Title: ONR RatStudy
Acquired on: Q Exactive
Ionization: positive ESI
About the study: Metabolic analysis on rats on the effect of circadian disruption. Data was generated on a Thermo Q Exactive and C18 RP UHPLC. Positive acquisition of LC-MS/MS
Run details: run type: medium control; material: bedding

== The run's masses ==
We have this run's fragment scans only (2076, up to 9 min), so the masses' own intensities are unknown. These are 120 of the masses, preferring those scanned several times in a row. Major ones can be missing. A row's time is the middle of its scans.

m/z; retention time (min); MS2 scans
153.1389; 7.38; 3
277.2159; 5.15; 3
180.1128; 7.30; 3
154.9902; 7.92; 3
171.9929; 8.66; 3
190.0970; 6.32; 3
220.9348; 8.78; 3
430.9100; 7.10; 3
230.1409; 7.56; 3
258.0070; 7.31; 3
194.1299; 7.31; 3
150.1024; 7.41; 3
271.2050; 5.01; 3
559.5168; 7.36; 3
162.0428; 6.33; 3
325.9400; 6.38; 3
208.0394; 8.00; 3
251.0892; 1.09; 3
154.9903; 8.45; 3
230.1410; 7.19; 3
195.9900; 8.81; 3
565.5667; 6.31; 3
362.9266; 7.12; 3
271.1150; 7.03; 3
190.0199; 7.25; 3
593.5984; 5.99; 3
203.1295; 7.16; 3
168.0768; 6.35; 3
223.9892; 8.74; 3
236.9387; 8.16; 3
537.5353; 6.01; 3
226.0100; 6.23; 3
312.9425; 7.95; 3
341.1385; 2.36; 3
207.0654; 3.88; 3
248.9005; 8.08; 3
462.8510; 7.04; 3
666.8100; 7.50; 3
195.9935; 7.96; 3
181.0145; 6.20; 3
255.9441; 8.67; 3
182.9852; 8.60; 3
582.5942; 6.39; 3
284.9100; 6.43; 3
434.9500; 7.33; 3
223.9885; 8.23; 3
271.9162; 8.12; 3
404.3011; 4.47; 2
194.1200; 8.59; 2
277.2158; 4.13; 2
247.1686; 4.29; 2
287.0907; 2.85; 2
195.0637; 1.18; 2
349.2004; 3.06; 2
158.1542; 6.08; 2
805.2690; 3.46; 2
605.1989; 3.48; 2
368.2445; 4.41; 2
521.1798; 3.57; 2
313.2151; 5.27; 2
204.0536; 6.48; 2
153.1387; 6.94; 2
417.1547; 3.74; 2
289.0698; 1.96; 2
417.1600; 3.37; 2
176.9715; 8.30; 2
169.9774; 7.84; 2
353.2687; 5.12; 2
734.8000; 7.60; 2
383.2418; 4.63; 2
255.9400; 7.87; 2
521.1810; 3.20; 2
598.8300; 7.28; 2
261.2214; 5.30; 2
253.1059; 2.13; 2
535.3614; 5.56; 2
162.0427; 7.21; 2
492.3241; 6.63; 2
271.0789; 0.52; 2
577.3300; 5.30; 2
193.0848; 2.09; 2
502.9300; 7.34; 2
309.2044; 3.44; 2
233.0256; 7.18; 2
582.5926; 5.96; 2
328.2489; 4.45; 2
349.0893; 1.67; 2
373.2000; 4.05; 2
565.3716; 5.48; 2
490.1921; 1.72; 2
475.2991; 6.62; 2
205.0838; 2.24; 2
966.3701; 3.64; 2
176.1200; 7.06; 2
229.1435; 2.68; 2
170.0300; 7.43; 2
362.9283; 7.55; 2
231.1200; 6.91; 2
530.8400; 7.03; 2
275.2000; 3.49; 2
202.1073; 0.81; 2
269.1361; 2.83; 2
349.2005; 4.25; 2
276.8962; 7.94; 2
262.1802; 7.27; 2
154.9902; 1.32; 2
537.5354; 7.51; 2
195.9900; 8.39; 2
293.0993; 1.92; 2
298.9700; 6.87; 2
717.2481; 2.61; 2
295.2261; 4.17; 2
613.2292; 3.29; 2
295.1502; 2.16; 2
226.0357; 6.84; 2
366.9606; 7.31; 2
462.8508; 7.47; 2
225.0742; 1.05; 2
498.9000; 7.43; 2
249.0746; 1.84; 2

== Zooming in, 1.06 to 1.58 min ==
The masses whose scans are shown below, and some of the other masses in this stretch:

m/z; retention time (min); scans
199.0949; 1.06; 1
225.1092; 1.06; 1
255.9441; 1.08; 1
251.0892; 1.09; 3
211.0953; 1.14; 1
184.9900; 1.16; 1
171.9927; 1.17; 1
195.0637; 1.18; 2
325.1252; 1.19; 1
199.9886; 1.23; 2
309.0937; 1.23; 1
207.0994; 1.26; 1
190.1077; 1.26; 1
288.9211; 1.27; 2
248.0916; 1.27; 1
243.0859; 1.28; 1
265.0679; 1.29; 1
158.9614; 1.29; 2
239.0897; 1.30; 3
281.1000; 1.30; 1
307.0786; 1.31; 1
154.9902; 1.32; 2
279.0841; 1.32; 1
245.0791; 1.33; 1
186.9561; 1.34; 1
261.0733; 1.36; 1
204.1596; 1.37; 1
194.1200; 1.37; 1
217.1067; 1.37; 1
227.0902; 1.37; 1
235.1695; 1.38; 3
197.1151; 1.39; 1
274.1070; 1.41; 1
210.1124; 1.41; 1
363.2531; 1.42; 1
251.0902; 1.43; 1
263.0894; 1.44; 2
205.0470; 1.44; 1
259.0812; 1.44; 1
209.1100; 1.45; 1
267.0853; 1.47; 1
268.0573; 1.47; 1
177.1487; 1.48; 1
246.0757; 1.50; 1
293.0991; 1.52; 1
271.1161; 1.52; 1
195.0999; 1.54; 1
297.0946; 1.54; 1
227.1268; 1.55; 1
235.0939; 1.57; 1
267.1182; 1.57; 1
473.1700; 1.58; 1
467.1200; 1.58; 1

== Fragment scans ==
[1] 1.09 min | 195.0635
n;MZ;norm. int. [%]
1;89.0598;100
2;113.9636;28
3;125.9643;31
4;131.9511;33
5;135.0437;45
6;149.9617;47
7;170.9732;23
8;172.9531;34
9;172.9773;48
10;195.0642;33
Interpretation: Ion C10H11O4+, likely [M+H]+ of C10H10O4; structure open.

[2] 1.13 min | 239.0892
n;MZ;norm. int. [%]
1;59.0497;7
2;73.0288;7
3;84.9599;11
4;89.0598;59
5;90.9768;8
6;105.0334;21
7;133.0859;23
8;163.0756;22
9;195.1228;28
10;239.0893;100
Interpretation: Low-mass fragments fit 89.0598 C4H9O2+, 73.0288 C3H5O2+, 59.0497 C3H7O+. No formula scored well. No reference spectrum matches.

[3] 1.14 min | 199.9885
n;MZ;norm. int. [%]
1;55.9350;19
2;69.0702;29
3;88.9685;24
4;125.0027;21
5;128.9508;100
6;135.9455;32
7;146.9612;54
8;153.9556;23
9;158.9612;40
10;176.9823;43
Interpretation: Reads as inorganic or metal-containing ion.

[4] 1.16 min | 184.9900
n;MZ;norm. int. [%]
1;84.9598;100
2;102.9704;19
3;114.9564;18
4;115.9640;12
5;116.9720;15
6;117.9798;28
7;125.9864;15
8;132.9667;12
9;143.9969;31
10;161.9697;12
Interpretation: Reads as inorganic or metal-containing ion.

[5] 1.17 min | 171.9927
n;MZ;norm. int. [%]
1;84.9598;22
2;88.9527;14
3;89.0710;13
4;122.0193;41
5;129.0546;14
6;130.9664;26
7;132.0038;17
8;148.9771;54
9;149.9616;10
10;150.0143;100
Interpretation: Reads as inorganic or metal-containing ion. A better scan would help confirm this.

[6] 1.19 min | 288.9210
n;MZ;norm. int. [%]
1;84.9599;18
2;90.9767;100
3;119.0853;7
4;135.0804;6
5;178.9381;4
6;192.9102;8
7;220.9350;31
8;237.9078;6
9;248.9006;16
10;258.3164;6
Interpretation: Reads as inorganic or metal-containing ion.

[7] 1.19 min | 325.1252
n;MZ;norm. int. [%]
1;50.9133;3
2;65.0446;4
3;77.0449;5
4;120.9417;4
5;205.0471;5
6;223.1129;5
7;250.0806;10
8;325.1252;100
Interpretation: Ion C14H22NaO7+, likely [M+Na]+ of C14H22O7; structure open.

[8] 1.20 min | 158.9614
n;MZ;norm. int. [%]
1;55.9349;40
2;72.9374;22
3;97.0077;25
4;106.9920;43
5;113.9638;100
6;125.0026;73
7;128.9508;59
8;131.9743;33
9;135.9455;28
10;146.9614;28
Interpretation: Reads as salt cluster ion.

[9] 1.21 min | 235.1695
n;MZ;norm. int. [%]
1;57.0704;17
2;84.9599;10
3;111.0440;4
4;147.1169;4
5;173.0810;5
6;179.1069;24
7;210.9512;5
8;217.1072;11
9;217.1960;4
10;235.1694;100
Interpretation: [M+H]+ of C15H22O2; best candidate, uncertain: 3,5-Ditert-butyl-4-hydroxybenzaldehyde, CC(C)(C)c1cc(C=O)cc(C(C)(C)C)c1O.
Fragment ions:
- 57.0704: C4H9+
- 111.0440: C6H7O2+
- 147.1169: C11H15+ (loss of C4H8O2)
- 179.1069: C11H15O2+ (loss of C4H8)
- 235.1694: C15H23O2+ (precursor)
Structure candidates for C15H22O2 [M+H]+, most likely first:
- 3,5-Ditert-butyl-4-hydroxybenzaldehyde, CC(C)(C)c1cc(C=O)cc(C(C)(C)C)c1O 0.52
- 3,5-Di-tert-butylsalicylaldehyde, CC(C)(C)c1cc(C=O)c(O)c(C(C)(C)C)c1 0.13
- none of these 0.35

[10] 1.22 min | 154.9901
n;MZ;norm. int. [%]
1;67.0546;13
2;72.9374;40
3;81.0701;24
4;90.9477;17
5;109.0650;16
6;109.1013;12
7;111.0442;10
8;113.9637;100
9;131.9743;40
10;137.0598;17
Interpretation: Reads as iron adduct ion (FeC4H7N2O+).

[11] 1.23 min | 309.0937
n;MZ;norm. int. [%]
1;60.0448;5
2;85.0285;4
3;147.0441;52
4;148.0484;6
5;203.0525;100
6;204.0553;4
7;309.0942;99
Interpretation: Ion C13H18NaO7+, likely [M+Na]+ of C13H18O7; structure open.
Fragment ions:
- 85.0285: C4H5O2+
- 147.0441: C9H7O2+
- 203.0525: C6H12NaO6+
- 309.0942: C13H18NaO7+ (precursor)

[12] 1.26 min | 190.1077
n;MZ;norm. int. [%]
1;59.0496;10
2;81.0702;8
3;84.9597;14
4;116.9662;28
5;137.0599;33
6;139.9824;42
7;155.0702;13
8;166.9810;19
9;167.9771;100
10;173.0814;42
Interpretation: Ion C8H16NO4+, likely [M+NH4]+ of C8H12O4; structure open. Some main peaks are unassigned, so the spectrum may be mixed.

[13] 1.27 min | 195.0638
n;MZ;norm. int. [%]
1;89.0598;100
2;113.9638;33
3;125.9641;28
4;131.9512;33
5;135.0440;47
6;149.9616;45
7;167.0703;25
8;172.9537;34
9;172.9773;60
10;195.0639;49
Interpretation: Tentative composition C8H12NaO4+. Another ion of the same compound would help confirm this.

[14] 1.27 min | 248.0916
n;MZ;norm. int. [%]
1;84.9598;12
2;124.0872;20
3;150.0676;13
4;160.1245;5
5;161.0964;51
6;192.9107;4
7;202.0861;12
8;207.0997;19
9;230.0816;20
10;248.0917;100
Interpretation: Tentative composition C13H14NO4+.
Fragment ions:
- 150.0676: C9H10O2+•
- 161.0964: C11H13O+ (loss of C2HNO3)
- 202.0861: C12H12NO2+ (loss of CH2O2)
- 230.0816: C13H12NO3+ (loss of H2O)
- 248.0917: C13H14NO4+ (precursor)

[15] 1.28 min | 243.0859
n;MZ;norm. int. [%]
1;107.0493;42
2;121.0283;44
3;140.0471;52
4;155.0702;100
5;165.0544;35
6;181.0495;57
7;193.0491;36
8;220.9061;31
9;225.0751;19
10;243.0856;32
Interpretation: Ion C11H15O6+, likely [M+H]+ of C11H14O6; structure open. A better scan would help confirm this.
Fragment ions:
- 107.0493: C7H7O+
- 121.0283: C7H5O2+
- 140.0471: C7H8O3+•
- 155.0702: C8H11O3+ (loss of C3H4O3)
- 165.0544: C9H9O3+ (loss of C2H6O3)
- 181.0495: C9H9O4+ (loss of C2H6O2)
- 193.0491: C10H9O4+
- 225.0751: C11H13O5+ (loss of H2O)
- 243.0856: C11H15O6+ (precursor)

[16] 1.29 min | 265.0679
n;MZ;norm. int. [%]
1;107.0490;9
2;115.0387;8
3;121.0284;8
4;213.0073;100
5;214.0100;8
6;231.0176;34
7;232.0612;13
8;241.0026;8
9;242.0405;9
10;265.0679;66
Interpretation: Elutes with scan 15, and the two masses fit one molecule, C11H14O6, as [M+H]+ there and [M+Na]+ here. Without that clue: Low-mass fragments fit 115.0387 C5H7O3+. No formula scored well. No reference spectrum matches.

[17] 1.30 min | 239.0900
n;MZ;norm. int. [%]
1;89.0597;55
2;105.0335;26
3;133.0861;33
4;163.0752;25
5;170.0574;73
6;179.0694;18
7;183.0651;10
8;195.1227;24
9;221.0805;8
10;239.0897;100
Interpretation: Precursor loses H2O to 221.0805, C2H4O2 to 179.0694. Formula candidates: C12H15O5+, score 0.75. If right, neutral C12H14O5, [M+H]+. Under C12H15O5+: peaks explained: 221.0805 C12H13O4+, 183.0651 C9H11O4+, 179.0694 C10H11O3+, 163.0752 C10H11O2+, 105.0335 C7H5O+, 89.0597 C4H9O2+. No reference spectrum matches.

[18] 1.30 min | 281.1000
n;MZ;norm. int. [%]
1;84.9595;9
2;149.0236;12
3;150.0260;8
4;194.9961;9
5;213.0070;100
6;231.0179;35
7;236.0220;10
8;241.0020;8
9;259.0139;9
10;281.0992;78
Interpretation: Tentative composition C12H18NaO6+. Another ion of the same compound would help confirm this. Some main peaks are unassigned, so the spectrum may be mixed.

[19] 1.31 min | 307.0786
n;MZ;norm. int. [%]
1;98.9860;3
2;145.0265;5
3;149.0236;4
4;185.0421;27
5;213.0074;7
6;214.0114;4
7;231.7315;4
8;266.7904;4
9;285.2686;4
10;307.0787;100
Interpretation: Ion C13H16NaO7+, likely [M+Na]+ of C13H16O7; structure open.
Fragment ions:
- 145.0265: C7H6NaO2+
- 149.0236: C8H5O3+
- 185.0421: C6H10NaO5+
- 214.0114: C8H6O7+•
- 307.0787: C13H16NaO7+ (precursor)
Structure candidates for C13H16O7 [M+Na]+, most likely first:
- Helicin, O=Cc1ccccc1OC1OC(CO)C(O)C(O)C1O 0.19
- Benzoyl-beta-D-glucoside, O=C(OC1OC(CO)C(O)C(O)C1O)c1ccccc1 0.07
- Helicid, O=Cc1ccc(OC2OC(CO)C(O)C(O)C2O)cc1 0.07
- none of these 0.67

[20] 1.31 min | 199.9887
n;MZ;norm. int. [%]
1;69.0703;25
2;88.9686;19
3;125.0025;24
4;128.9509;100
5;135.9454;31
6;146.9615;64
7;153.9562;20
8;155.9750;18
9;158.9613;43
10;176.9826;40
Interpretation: Reads as inorganic or metal-containing ion.

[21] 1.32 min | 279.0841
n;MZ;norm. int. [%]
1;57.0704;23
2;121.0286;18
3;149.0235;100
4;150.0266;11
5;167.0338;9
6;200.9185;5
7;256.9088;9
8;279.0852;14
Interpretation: Tentative composition C12H16NaO6+. Another ion of the same compound would help confirm this.
Fragment ions:
- 57.0704: C4H9+
- 121.0286: C7H5O2+
- 149.0235: C8H5O3+
- 167.0338: C8H7O4+
- 279.0852: C12H16NaO6+ (precursor)

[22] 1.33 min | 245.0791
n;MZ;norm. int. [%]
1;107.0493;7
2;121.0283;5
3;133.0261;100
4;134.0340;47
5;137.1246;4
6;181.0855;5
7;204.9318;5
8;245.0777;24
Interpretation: Tentative composition C12H14NaO4+.
Fragment ions:
- 107.0493: C7H7O+
- 121.0283: C7H5O2+
- 133.0261: C6H6NaO2+
- 181.0855: C10H13O3+ (loss of C2HNaO)
- 245.0777: C12H14NaO4+ (precursor)

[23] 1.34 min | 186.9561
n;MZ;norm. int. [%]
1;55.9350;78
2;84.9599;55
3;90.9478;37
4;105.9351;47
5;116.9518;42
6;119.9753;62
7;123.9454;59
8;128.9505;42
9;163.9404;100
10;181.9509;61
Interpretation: Reads as inorganic or metal-containing ion.

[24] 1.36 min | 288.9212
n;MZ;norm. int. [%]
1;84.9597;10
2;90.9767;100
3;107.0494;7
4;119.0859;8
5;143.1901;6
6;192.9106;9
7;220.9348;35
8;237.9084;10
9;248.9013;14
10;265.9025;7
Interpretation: Reads as inorganic or metal-containing ion.

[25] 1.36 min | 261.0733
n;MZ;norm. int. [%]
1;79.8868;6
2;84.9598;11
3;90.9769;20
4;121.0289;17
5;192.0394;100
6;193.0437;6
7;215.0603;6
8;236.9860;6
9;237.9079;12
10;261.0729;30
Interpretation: Ion C12H14NaO5+, likely [M+Na]+ of C12H14O5; structure open.
Fragment ions:
- 121.0289: C7H5O2+
- 192.0394: C8H9NaO4+•
- 261.0729: C12H14NaO5+ (precursor)
Structure candidates for C12H14O5 [M+Na]+, most likely first:
- (4-hydroxy-3,5-dimethoxyphenyl) 2-methylprop-2-enoate, C=C(C)C(=O)Oc1cc(OC)c(O)c(OC)c1 0.07
- (4-hydroxy-2,6-dimethoxyphenyl) 2-methylprop-2-enoate, C=C(C)C(=O)Oc1c(OC)cc(O)cc1OC 0.05
- none of these 0.88

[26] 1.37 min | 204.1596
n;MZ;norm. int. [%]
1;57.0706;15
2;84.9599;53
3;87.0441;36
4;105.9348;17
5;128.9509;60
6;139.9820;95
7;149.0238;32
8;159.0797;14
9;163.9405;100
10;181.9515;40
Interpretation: Ion C10H22NO3+, likely [M+NH4]+ of C10H18O3; structure open. Some main peaks are unassigned, so the spectrum may be mixed.

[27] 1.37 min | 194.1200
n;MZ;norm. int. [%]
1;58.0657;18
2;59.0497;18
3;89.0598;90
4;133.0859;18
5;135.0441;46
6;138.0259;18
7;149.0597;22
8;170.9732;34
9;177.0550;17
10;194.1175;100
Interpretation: Ion C11H16NO2+, likely [M+H]+ of C11H15NO2; structure open.
Fragment ions:
- 58.0657: C3H8N+
- 59.0497: C3H7O+
- 135.0441: C8H7O2+ (loss of C3H9N)
- 149.0597: C9H9O2+ (loss of C2H7N)
- 194.1175: C11H16NO2+ (precursor)
Structure candidates for C11H15NO2 [M+H]+, most likely first:
- 4-[2-(methylamino)propyl]benzoic acid, CNC(C)Cc1ccc(C(=O)O)cc1 0.11
- none of these 0.89

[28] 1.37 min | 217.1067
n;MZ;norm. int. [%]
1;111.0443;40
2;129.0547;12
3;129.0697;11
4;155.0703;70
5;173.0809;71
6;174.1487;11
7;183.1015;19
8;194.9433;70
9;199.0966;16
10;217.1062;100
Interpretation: [M+H]+ of C10H16O5; a weak lead is Lactone G (AA-DEG), O=C1CCCCC(=O)OCCOCCO1 or something close to it.
Fragment ions:
- 111.0443: C6H7O2+
- 129.0547: C6H9O3+ (loss of C4H8O2)
- 155.0703: C8H11O3+ (loss of C2H6O2)
- 173.0809: C8H13O4+ (loss of C2H4O)
- 199.0966: C10H15O4+ (loss of H2O)
- 217.1062: C10H17O5+ (precursor)
Structure candidates for C10H16O5 [M+H]+, most likely first:
- Lactone G (AA-DEG), O=C1CCCCC(=O)OCCOCCO1 0.37
- none of these 0.63

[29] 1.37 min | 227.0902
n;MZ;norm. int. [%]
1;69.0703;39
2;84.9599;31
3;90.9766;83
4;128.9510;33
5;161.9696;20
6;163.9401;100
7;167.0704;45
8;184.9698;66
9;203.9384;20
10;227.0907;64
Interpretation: Tentative composition C11H15O5+. A better scan would help confirm this. Some main peaks are unassigned, so the spectrum may be mixed.

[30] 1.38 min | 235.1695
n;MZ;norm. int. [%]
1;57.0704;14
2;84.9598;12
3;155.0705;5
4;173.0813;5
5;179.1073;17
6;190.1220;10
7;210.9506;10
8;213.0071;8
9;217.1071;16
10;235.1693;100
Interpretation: [M+H]+ of C15H22O2; best candidate, uncertain: 3,5-Ditert-butyl-4-hydroxybenzaldehyde, CC(C)(C)c1cc(C=O)cc(C(C)(C)C)c1O.

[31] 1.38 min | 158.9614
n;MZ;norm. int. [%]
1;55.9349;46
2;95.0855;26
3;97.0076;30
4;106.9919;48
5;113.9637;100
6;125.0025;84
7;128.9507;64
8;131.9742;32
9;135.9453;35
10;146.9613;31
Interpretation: Reads as salt cluster ion.

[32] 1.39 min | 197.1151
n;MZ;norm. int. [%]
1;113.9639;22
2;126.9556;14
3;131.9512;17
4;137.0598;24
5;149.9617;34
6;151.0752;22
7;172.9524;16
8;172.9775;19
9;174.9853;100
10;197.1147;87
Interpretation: No formula scored well. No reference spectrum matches.

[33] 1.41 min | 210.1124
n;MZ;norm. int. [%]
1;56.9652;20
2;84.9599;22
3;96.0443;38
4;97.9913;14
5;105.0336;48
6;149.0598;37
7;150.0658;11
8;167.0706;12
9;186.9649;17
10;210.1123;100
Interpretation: Ion C11H16NO3+, likely [M+H]+ of C11H15NO3; structure open.
Fragment ions:
- 96.0443: C5H6NO+
- 105.0336: C7H5O+
- 149.0598: C9H9O2+ (loss of C2H7NO)
- 167.0706: C9H11O3+ (loss of C2H5N)
- 210.1123: C11H16NO3+ (precursor)

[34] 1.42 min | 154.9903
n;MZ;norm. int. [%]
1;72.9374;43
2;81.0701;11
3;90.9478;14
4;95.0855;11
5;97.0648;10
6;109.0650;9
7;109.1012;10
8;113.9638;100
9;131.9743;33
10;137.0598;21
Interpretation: Reads as iron adduct ion (FeC4H7N2O+).

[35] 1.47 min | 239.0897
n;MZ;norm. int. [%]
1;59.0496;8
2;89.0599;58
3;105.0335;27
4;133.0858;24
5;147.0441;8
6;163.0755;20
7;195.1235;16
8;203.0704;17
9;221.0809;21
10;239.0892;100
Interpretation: Formula candidates: C12H15O5+, score 0.85. If right, neutral C12H14O5, [M+H]+. Under C12H15O5+: assigned ions: 221.0809 C12H13O4+, 203.0704 C12H11O3+, 163.0755 C10H11O2+, 147.0441 C9H7O2+, 105.0335 C7H5O+, 89.0599 C4H9O2+, 59.0496 C3H7O+. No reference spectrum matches.

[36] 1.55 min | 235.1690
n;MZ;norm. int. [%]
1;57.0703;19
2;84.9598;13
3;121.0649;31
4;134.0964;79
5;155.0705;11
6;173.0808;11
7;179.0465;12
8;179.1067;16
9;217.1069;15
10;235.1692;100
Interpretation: Ion C15H23O2+, likely [M+H]+ of C15H22O2; structure open.

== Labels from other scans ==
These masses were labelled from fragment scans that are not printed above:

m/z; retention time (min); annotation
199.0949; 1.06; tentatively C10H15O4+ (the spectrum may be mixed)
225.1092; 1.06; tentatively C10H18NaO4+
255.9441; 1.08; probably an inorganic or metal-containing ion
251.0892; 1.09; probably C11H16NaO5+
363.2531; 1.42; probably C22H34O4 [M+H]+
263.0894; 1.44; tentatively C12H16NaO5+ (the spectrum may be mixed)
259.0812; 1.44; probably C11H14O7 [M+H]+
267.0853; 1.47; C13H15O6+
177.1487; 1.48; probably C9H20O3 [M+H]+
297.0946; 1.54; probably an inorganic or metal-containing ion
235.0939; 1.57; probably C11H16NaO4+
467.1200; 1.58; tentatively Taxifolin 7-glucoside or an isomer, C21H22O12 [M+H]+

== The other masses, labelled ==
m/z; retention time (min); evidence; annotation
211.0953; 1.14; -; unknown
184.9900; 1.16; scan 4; probably an inorganic or metal-containing ion
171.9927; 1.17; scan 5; probably an inorganic or metal-containing ion
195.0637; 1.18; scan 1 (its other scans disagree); probably C10H10O4 [M+H]+
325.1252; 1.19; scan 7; probably C14H22O7 [M+Na]+
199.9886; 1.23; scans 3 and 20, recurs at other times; probably an inorganic or metal-containing ion (perhaps background, or a peak's tail)
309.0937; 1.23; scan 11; probably C13H18O7 [M+Na]+
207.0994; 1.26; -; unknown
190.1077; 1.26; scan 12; probably C8H12O4 [M+NH4]+ (the spectrum may be mixed)
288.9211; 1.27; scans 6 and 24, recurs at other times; probably an inorganic or metal-containing ion (perhaps background, or a peak's tail)
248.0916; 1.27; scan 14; tentatively C13H14NO4+
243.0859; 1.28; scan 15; probably C11H14O6 [M+H]+
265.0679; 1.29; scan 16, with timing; probably [M+Na]+ of the molecule that gives 243.0859 (C11H14O6)
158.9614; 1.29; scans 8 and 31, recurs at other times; probably a salt cluster ion (perhaps background, or a peak's tail)
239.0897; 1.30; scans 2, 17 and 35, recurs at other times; unknown (perhaps background, or a peak's tail)
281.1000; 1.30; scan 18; tentatively C12H18NaO6+ (the spectrum may be mixed)
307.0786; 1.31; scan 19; probably C13H16O7 [M+Na]+
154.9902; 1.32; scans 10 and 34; probably an iron adduct ion
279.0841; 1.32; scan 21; tentatively C12H16NaO6+
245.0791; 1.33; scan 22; tentatively C12H14NaO4+
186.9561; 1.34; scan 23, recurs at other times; probably an inorganic or metal-containing ion (perhaps background, or a peak's tail)
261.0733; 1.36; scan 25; probably C12H14O5 [M+Na]+
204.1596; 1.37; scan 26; probably C10H18O3 [M+NH4]+ (the spectrum may be mixed)
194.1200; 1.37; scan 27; probably C11H15NO2 [M+H]+
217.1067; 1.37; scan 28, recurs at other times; tentatively Lactone G (AA-DEG) or an isomer, C10H16O5 [M+H]+, usually a lab contaminant (perhaps background, or a peak's tail)
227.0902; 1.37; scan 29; tentatively C11H15O5+ (the spectrum may be mixed)
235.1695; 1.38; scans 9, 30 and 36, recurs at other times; tentatively 3,5-Ditert-butyl-4-hydroxybenzaldehyde, C15H22O2 [M+H]+, usually a lab contaminant (perhaps background, or a peak's tail)
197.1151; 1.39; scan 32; unknown
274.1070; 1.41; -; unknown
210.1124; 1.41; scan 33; probably C11H15NO3 [M+H]+
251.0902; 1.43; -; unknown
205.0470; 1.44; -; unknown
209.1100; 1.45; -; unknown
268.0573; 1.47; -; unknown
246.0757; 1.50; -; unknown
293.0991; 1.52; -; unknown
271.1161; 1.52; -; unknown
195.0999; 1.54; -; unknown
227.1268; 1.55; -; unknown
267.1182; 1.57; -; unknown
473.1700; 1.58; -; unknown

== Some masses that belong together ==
- At 1.28 min, 2 masses probably come from one molecule, C11H14O6: 243.0859 [M+H]+ and 265.0679 [M+Na]+.